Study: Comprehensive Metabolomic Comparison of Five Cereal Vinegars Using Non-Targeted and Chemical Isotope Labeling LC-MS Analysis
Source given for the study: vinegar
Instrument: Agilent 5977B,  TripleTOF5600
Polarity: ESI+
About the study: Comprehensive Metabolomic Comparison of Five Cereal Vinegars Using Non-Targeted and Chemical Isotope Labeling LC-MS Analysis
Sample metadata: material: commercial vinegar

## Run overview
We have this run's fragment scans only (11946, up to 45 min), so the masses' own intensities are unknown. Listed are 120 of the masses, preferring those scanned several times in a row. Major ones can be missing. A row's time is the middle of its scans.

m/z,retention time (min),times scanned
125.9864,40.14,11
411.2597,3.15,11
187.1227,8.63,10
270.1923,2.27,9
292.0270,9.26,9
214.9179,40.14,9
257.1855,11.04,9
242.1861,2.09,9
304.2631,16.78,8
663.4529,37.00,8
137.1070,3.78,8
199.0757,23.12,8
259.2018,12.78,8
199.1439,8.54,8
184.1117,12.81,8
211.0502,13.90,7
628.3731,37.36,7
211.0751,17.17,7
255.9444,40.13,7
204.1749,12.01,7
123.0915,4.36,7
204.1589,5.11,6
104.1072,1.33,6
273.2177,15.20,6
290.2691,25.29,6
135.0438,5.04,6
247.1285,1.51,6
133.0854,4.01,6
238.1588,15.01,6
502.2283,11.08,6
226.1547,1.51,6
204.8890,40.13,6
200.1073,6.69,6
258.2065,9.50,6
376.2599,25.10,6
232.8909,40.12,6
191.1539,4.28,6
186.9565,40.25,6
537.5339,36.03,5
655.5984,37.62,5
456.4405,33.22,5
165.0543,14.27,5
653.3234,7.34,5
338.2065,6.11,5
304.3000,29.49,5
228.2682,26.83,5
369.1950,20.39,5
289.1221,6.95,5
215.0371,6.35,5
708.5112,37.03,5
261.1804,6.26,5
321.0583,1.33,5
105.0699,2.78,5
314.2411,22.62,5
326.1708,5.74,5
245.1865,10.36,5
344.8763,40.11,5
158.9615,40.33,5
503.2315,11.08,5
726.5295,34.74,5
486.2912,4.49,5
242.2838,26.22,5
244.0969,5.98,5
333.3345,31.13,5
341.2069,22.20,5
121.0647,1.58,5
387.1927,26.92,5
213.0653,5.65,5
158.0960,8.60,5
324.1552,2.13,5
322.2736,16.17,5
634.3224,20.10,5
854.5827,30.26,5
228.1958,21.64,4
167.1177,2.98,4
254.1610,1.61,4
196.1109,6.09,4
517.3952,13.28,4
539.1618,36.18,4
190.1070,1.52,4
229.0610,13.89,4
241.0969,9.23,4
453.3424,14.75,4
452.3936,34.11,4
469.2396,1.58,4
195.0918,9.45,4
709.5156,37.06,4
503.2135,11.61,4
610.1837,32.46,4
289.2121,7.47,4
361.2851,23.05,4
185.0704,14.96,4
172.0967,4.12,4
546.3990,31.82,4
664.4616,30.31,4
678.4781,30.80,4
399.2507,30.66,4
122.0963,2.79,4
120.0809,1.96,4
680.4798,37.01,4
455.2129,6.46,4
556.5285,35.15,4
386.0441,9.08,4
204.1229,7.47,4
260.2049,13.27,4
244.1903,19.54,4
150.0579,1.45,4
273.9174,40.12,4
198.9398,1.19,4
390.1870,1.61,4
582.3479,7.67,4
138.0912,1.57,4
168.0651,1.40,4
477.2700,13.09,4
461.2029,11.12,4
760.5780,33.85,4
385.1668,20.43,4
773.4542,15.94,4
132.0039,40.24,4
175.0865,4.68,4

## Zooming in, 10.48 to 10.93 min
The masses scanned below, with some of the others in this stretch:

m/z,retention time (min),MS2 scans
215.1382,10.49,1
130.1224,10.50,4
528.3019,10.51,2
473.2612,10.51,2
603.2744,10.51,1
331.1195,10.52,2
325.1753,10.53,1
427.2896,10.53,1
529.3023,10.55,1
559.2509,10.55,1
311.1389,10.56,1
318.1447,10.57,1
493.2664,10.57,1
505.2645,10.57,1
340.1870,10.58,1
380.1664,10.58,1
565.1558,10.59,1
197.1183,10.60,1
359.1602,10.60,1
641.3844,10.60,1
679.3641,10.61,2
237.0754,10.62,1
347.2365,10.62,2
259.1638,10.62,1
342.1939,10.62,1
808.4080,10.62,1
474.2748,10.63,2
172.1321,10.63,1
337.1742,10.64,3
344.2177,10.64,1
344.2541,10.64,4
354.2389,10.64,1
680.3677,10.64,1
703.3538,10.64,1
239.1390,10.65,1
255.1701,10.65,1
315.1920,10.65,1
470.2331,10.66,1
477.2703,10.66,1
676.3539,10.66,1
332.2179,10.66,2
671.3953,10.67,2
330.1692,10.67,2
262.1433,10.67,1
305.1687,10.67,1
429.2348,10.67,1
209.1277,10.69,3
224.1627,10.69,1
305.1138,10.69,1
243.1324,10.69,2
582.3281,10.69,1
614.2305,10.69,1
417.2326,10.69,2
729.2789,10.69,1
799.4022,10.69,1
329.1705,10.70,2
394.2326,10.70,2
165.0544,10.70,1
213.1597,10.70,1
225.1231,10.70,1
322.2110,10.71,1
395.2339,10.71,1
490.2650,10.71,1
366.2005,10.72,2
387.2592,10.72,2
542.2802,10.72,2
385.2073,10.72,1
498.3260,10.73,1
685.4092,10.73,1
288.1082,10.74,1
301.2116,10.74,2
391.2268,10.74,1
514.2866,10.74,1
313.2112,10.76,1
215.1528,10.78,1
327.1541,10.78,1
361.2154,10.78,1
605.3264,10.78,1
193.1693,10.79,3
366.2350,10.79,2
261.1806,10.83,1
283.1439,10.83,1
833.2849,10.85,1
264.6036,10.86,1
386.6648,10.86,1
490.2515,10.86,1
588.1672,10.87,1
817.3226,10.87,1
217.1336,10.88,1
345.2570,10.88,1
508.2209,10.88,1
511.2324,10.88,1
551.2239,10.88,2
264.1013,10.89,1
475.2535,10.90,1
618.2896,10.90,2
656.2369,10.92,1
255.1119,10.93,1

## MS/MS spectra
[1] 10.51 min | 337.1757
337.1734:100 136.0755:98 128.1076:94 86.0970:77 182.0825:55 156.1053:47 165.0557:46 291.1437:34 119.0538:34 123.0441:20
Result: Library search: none. No confident formula. Fragments with one fitting formula: 86.0970 C5H12N+.

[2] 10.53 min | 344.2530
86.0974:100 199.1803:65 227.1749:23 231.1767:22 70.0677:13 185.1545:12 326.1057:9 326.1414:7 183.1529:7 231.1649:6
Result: Ion C17H34N3O4+, likely [M+H]+ of C17H33N3O4; structure open. A better scan would help confirm this.
Peaks: 227.1749 C12H23N2O2+ (loss of C5H11NO2) | 199.1803 C11H23N2O+ (loss of C6H11NO3) | 185.1545 C11H21O2+ (loss of C6H13N3O2) | 86.0974 C5H12N+

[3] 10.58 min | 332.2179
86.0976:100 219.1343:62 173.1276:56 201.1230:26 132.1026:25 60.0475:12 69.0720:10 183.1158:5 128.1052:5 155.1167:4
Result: Ion C15H30N3O5+, likely [M+H]+ of C15H29N3O5; structure open.
Chance of each structure for C15H29N3O5 [M+H]+: Ile-Ser-Ile, CCC(C)C(N)C(=O)NC(CO)C(=O)NC(C(=O)O)C(C)CC: 0.11 | Leu-Ser-Leu, CC(C)CC(N)C(=O)NC(CO)C(=O)NC(CC(C)C)C(=O)O: 0.06 | Ile-Ser-Leu, CCC(C)C(N)C(=O)NC(CO)C(=O)NC(CC(C)C)C(=O)O: 0.04 | Leu-Ser-Ile, CCC(C)C(NC(=O)C(CO)NC(=O)C(N)CC(C)C)C(=O)O: 0.04 | none of these: 0.75
Peaks: 219.1343 C9H19N2O4+ (loss of C6H11NO) | 201.1230 C9H17N2O3+ (loss of C6H13NO2) | 173.1276 C8H17N2O2+ (loss of C7H13NO3) | 132.1026 C6H14NO2+ | 86.0976 C5H12N+

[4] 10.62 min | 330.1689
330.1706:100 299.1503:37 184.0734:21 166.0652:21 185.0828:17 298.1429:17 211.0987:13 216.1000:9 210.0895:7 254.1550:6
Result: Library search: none. Formula candidates: C19H24NO4+ 0.84. If C19H24NO4+: peaks explained: 298.1429 C18H20NO3+, 254.1550 C17H20NO+, 166.0652 C12H8N+. Neutral losses: CH4O to 298.1429.

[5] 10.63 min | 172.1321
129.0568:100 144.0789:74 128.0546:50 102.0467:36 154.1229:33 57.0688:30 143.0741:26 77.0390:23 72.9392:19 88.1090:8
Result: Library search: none. No confident formula. Neutral losses: H2O to 154.1229.

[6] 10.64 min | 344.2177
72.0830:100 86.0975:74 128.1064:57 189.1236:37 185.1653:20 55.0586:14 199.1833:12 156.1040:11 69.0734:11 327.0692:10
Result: Ion C16H30N3O5+, likely [M+H]+ of C16H29N3O5; structure open. A better scan would help confirm this.
Peaks: 189.1236 C8H17N2O3+ (loss of C8H13NO2) | 185.1653 C10H21N2O+ (loss of C6H9NO4) | 128.1064 C7H14NO+ | 86.0975 C5H12N+

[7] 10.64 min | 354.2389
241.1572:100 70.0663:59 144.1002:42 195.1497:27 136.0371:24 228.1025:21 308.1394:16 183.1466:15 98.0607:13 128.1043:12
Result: Ion C18H32N3O4+, likely [M+H]+ of C18H31N3O4; structure open.
Peaks: 241.1572 C15H19N3+• | 195.1497 C11H19N2O+ (loss of C7H13NO3) | 98.0607 C5H8NO+ | 70.0663 C4H8N+

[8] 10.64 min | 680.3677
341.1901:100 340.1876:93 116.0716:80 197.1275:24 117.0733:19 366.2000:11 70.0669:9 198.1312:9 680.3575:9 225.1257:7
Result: Ion formula C32H51N6O10+; adduct and structure open. What was isolated is the M+1 isotope of that ion.

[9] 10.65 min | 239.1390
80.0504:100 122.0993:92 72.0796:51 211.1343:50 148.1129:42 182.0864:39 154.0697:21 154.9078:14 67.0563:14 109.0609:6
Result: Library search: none. No confident formula. Fragments with one fitting formula: 148.1129 C10H14N+, 80.0504 C5H6N+.

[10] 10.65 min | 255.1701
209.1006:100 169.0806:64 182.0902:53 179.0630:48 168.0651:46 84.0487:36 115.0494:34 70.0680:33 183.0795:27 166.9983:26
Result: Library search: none. No confident formula. Fragments with one fitting formula: 115.0494 C4H7N2O2+.

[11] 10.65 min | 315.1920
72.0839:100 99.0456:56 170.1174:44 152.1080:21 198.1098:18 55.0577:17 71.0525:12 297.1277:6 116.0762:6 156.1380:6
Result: Ion C15H27N2O5+, likely [M+H]+ of C15H26N2O5; structure open. Some main peaks are unassigned, so the spectrum may be mixed.

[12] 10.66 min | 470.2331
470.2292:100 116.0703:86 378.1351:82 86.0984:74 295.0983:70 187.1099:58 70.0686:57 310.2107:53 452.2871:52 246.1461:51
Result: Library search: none. No confident formula. Fragments with one fitting formula: 116.0703 C5H10NO2+.

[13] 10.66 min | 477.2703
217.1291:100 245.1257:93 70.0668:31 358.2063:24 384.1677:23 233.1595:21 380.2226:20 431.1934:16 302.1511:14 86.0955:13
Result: Ion formula probably C24H37N4O6+. Likely class: Polypeptides.
Peaks: 384.1677 C21H24N2O5+• | 302.1511 C16H20N3O3+ (loss of C8H17NO3) | 245.1257 C9H17N4O4+ | 217.1291 C8H17N4O3+ | 86.0955 C5H12N+

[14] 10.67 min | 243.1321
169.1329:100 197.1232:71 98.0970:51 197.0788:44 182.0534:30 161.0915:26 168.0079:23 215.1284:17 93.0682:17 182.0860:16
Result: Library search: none. No confident formula. Neutral losses: C2H2O3 to 169.1329. Fragments with one fitting formula: 161.0915 C6H13N2O3+, 98.0970 C6H12N+.

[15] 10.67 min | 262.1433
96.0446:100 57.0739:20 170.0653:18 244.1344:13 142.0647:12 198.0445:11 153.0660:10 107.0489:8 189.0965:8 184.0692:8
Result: Ion C15H20NO3+, likely [M+H]+ of C15H19NO3; structure open.
Peaks: 244.1344 C15H18NO2+ (loss of H2O) | 142.0647 C10H8N+ (loss of C5H12O3) | 107.0489 C7H7O+ (loss of C8H13NO2) | 96.0446 C5H6NO+ (loss of C10H14O2)

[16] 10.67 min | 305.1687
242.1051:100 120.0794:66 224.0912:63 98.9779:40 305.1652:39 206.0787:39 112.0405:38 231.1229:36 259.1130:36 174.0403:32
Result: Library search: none. No confident formula.

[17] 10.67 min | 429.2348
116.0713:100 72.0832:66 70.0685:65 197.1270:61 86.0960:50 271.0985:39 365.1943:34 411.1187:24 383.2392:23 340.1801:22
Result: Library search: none. No confident formula. Fragments with one fitting formula: 116.0713 C5H10NO2+, 86.0960 C5H12N+.

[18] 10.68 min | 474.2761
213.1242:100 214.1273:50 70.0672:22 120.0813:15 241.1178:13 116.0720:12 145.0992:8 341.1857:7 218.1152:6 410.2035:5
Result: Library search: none. No confident formula. Fragments with one fitting formula: 120.0813 C8H10N+, 116.0720 C5H10NO2+.

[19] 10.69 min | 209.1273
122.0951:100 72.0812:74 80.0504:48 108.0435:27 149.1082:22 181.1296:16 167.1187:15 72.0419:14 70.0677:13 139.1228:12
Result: Ion formula probably C11H17N2O2+. A better scan would help confirm this.
Peaks: 167.1187 C9H15N2O+ (loss of C2H2O) | 149.1082 C9H13N2+ (loss of C2H4O2) | 139.1228 C8H15N2+ (loss of C3H2O2) | 80.0504 C5H6N+ (loss of C6H11NO2) | 72.0812 C4H10N+ (loss of C7H7NO2)

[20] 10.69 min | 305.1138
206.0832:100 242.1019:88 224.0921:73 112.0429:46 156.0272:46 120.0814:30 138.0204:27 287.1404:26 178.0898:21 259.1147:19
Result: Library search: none. No confident formula. Fragments with one fitting formula: 120.0814 C8H10N+.

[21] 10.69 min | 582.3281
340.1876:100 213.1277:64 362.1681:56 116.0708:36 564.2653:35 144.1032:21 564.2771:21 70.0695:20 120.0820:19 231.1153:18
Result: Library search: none. No confident formula. Fragments with one fitting formula: 144.1032 C7H14NO2+, 120.0820 C8H10N+, 116.0708 C5H10NO2+.

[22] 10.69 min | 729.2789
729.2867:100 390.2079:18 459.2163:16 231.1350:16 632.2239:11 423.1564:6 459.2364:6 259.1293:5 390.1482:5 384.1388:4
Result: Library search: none. Formula candidates: C38H41N4O11+ 0.40.

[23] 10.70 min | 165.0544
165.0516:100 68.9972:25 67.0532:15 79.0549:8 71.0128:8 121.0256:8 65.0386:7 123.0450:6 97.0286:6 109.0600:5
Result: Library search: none. No confident formula. Neutral losses: C2H2O to 123.0450, C3H2O3 to 79.0549. Fragments with one fitting formula: 123.0450 C7H7O2+, 79.0549 C6H7+, 71.0128 C3H3O2+, 65.0386 C5H5+.

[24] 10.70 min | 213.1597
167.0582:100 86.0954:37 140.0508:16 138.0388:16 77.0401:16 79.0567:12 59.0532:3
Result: Ion formula probably C11H21N2O2+. Another ion of the same compound would help confirm this. Some main peaks are unassigned, so the spectrum may be mixed.

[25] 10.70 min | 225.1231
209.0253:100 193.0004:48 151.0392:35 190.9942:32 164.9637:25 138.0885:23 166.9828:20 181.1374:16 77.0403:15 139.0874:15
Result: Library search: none. No confident formula. Fragments with one fitting formula: 139.0874 C7H11N2O+.

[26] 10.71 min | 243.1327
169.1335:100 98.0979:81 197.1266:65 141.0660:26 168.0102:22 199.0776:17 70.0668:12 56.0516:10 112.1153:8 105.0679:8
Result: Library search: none. No confident formula. Neutral losses: C2H2O3 to 169.1335. Fragments with one fitting formula: 141.0660 C6H9N2O2+.

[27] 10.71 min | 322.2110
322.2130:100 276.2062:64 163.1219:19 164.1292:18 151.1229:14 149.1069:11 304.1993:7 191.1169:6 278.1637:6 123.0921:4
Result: Ion formula C17H28N3O3+; adduct and structure open.
Peaks: 322.2130 C17H28N3O3+ (precursor) | 276.2062 C16H26N3O+ (loss of CH2O2) | 164.1292 C7H18NO3+ (loss of C10H10N2) | 151.1229 C9H15N2+ (loss of C8H13NO3) | 149.1069 C9H13N2+ (loss of C8H15NO3) | 123.0921 C7H11N2+ (loss of C10H17NO3)

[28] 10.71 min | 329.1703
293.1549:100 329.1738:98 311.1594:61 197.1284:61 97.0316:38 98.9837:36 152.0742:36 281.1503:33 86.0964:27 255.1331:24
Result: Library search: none. No confident formula. Neutral losses: H2O to 311.1594, C5H8O4 to 197.1284. Fragments with one fitting formula: 86.0964 C5H12N+.

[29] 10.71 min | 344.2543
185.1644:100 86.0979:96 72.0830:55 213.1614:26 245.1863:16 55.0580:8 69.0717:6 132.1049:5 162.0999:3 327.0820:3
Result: Ion formula C17H34N3O4+; adduct and structure open. A better scan would help confirm this.

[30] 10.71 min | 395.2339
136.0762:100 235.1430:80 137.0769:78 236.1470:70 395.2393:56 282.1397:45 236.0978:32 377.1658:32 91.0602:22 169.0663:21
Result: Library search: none. No confident formula.

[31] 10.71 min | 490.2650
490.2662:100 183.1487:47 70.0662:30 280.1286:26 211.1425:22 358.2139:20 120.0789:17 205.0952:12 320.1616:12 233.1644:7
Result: Ion C24H36N5O6+, likely [M+H]+ of C24H35N5O6; structure open.
Peaks: 490.2662 C24H36N5O6+ (precursor) | 358.2139 C20H28N3O3+ (loss of C4H8N2O3) | 320.1616 C16H22N3O4+ (loss of C8H14N2O2) | 280.1286 C13H18N3O4+ | 233.1644 C14H21N2O+ | 211.1425 C9H17N5O+• | 183.1487 C10H19N2O+ | 70.0662 C4H8N+

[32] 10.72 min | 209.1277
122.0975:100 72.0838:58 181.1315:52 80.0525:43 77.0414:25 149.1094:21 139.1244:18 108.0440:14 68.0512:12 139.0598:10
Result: Ion formula probably C11H17N2O2+. A better scan would help confirm this.

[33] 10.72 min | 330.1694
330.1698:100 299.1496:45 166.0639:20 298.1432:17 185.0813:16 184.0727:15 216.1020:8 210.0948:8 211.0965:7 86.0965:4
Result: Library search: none. No confident formula. Neutral losses: CH4O to 298.1432. Fragments with one fitting formula: 86.0965 C5H12N+.

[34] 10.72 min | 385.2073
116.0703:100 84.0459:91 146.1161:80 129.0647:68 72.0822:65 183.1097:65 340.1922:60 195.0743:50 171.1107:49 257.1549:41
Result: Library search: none. No confident formula. Fragments with one fitting formula: 116.0703 C5H10NO2+.

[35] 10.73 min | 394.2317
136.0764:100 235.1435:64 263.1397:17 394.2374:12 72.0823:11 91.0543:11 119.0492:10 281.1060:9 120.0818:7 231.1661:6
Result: Tentatively Tyr-Val-Leu, CC(C)CC(NC(=O)C(NC(=O)C(N)Cc1ccc(O)cc1)C(C)C)C(=O)O or a related isomer (C20H31N3O5, [M+H]+).
Chance of each structure for C20H31N3O5 [M+H]+: Tyr-Val-Leu, CC(C)CC(NC(=O)C(NC(=O)C(N)Cc1ccc(O)cc1)C(C)C)C(=O)O: 0.12 | Tyr-Val-Ile, CCC(C)C(NC(=O)C(NC(=O)C(N)Cc1ccc(O)cc1)C(C)C)C(=O)O: 0.07 | none of these: 0.81
Peaks: 394.2374 C20H32N3O5+ (precursor) | 263.1397 C14H19N2O3+ (loss of C6H13NO2) | 235.1435 C13H19N2O2+ (loss of C7H13NO3) | 136.0764 C8H10NO+ | 120.0818 C8H10N+ | 119.0492 C8H7O+ | 91.0543 C7H7+

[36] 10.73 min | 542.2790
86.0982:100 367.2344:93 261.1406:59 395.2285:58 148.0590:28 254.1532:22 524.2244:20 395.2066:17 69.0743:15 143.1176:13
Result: Ion C24H40N5O9+, likely [M+H]+ of C24H39N5O9; structure open.
Peaks: 261.1406 C18H17N2+ | 143.1176 C7H15N2O+

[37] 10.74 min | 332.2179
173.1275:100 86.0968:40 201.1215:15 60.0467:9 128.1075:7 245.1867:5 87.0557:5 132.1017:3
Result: Ion formula C15H30N3O5+; adduct and structure open. A better scan would help confirm this.

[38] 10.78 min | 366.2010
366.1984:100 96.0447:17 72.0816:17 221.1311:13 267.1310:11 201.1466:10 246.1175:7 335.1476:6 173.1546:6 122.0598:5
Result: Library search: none. No confident formula. Fragments with one fitting formula: 72.0816 C4H10N+.

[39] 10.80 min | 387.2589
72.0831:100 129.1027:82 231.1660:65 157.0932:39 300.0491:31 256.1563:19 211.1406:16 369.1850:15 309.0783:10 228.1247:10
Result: Ion formula probably C18H35N4O5+.

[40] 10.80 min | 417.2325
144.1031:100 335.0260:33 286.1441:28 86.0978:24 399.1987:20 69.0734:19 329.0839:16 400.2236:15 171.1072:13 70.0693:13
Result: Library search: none. No confident formula. Fragments with one fitting formula: 144.1031 C7H14NO2+, 86.0978 C5H12N+.

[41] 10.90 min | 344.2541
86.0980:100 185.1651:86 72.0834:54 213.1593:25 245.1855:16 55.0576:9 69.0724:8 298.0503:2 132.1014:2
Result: Ion formula probably C17H34N3O4+. A better scan would help confirm this. Some main peaks are unassigned, so the spectrum may be mixed.

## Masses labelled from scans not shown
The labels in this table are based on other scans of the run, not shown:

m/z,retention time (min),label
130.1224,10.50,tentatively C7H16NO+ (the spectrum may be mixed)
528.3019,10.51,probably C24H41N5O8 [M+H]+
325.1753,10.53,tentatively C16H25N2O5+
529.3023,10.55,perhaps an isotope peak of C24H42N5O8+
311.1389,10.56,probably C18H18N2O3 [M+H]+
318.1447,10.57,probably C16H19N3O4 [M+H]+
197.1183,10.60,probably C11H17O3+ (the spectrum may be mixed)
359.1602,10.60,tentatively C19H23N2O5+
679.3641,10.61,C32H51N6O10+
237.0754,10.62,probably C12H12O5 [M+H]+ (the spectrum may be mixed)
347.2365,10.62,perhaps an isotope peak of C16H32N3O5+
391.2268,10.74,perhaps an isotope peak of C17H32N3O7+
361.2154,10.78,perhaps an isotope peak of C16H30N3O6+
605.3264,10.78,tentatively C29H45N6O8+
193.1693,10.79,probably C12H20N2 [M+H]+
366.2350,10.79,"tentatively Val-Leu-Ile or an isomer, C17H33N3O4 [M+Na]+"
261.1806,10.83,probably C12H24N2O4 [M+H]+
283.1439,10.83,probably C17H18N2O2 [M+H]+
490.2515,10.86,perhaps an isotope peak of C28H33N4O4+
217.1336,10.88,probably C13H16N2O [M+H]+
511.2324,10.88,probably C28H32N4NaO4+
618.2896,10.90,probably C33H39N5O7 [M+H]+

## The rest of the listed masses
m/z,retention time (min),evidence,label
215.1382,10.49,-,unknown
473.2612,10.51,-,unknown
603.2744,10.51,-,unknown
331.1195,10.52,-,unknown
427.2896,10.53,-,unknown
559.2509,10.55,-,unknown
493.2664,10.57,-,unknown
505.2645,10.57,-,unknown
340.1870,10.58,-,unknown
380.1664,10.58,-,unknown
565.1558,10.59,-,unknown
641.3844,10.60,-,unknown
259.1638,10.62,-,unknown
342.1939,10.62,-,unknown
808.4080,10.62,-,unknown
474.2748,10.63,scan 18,unknown
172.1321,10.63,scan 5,unknown
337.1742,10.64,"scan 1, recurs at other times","unknown (perhaps background, or a peak's tail)"
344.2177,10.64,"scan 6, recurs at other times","probably C16H29N3O5 [M+H]+ (perhaps background, or a peak's tail)"
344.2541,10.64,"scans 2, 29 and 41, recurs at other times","probably C17H33N3O4 [M+H]+ (perhaps background, or a peak's tail)"
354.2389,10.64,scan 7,probably C18H31N3O4 [M+H]+
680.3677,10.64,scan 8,perhaps an isotope peak of C32H51N6O10+
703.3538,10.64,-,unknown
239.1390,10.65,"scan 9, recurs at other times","unknown (perhaps background, or a peak's tail)"
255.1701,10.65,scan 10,unknown
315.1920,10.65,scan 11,probably C15H26N2O5 [M+H]+ (the spectrum may be mixed)
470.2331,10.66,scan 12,unknown
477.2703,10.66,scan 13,tentatively C24H37N4O6+
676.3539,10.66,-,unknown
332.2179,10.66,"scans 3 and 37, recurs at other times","probably C15H29N3O5 [M+H]+ (perhaps background, or a peak's tail)"
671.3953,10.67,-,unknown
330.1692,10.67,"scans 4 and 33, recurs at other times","unknown (perhaps background, or a peak's tail)"
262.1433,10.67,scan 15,probably C15H19NO3 [M+H]+
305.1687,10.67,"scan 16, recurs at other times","unknown (perhaps background, or a peak's tail)"
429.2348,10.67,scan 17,unknown
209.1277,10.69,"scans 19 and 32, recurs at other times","tentatively C11H17N2O2+ (perhaps background, or a peak's tail)"
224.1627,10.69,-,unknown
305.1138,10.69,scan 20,unknown
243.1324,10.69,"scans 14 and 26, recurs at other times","unknown (perhaps background, or a peak's tail)"
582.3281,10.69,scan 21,unknown
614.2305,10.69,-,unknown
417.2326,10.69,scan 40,unknown
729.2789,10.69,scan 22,unknown
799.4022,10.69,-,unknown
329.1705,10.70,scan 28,unknown
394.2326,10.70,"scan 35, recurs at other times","tentatively Tyr-Val-Leu or an isomer, C20H31N3O5 [M+H]+ (perhaps background, or a peak's tail)"
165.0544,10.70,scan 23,unknown
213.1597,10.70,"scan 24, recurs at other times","tentatively C11H21N2O2+ (the spectrum may be mixed) (perhaps background, or a peak's tail)"
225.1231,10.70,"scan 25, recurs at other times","unknown (perhaps background, or a peak's tail)"
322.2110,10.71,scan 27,C17H28N3O3+
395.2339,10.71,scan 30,unknown
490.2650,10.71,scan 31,probably C24H35N5O6 [M+H]+
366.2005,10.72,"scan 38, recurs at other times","unknown (perhaps background, or a peak's tail)"
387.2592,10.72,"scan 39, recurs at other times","tentatively C18H35N4O5+ (perhaps background, or a peak's tail)"
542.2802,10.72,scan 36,probably C24H39N5O9 [M+H]+
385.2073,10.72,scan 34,unknown
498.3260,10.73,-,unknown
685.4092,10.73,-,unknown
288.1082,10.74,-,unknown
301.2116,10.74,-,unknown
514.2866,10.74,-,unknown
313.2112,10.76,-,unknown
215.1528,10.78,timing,probably [M+Na]+ of the molecule that gives 193.1693 (C12H20N2)
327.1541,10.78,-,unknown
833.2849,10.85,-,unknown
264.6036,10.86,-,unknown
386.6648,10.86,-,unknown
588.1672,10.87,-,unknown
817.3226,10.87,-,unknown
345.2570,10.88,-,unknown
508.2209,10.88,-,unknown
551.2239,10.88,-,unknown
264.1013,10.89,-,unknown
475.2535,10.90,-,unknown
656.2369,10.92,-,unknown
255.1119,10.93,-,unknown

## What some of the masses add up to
- At 10.79 min, 2 masses probably come from one molecule, C12H20N2: 193.1693 [M+H]+ and 215.1528 [M+Na]+.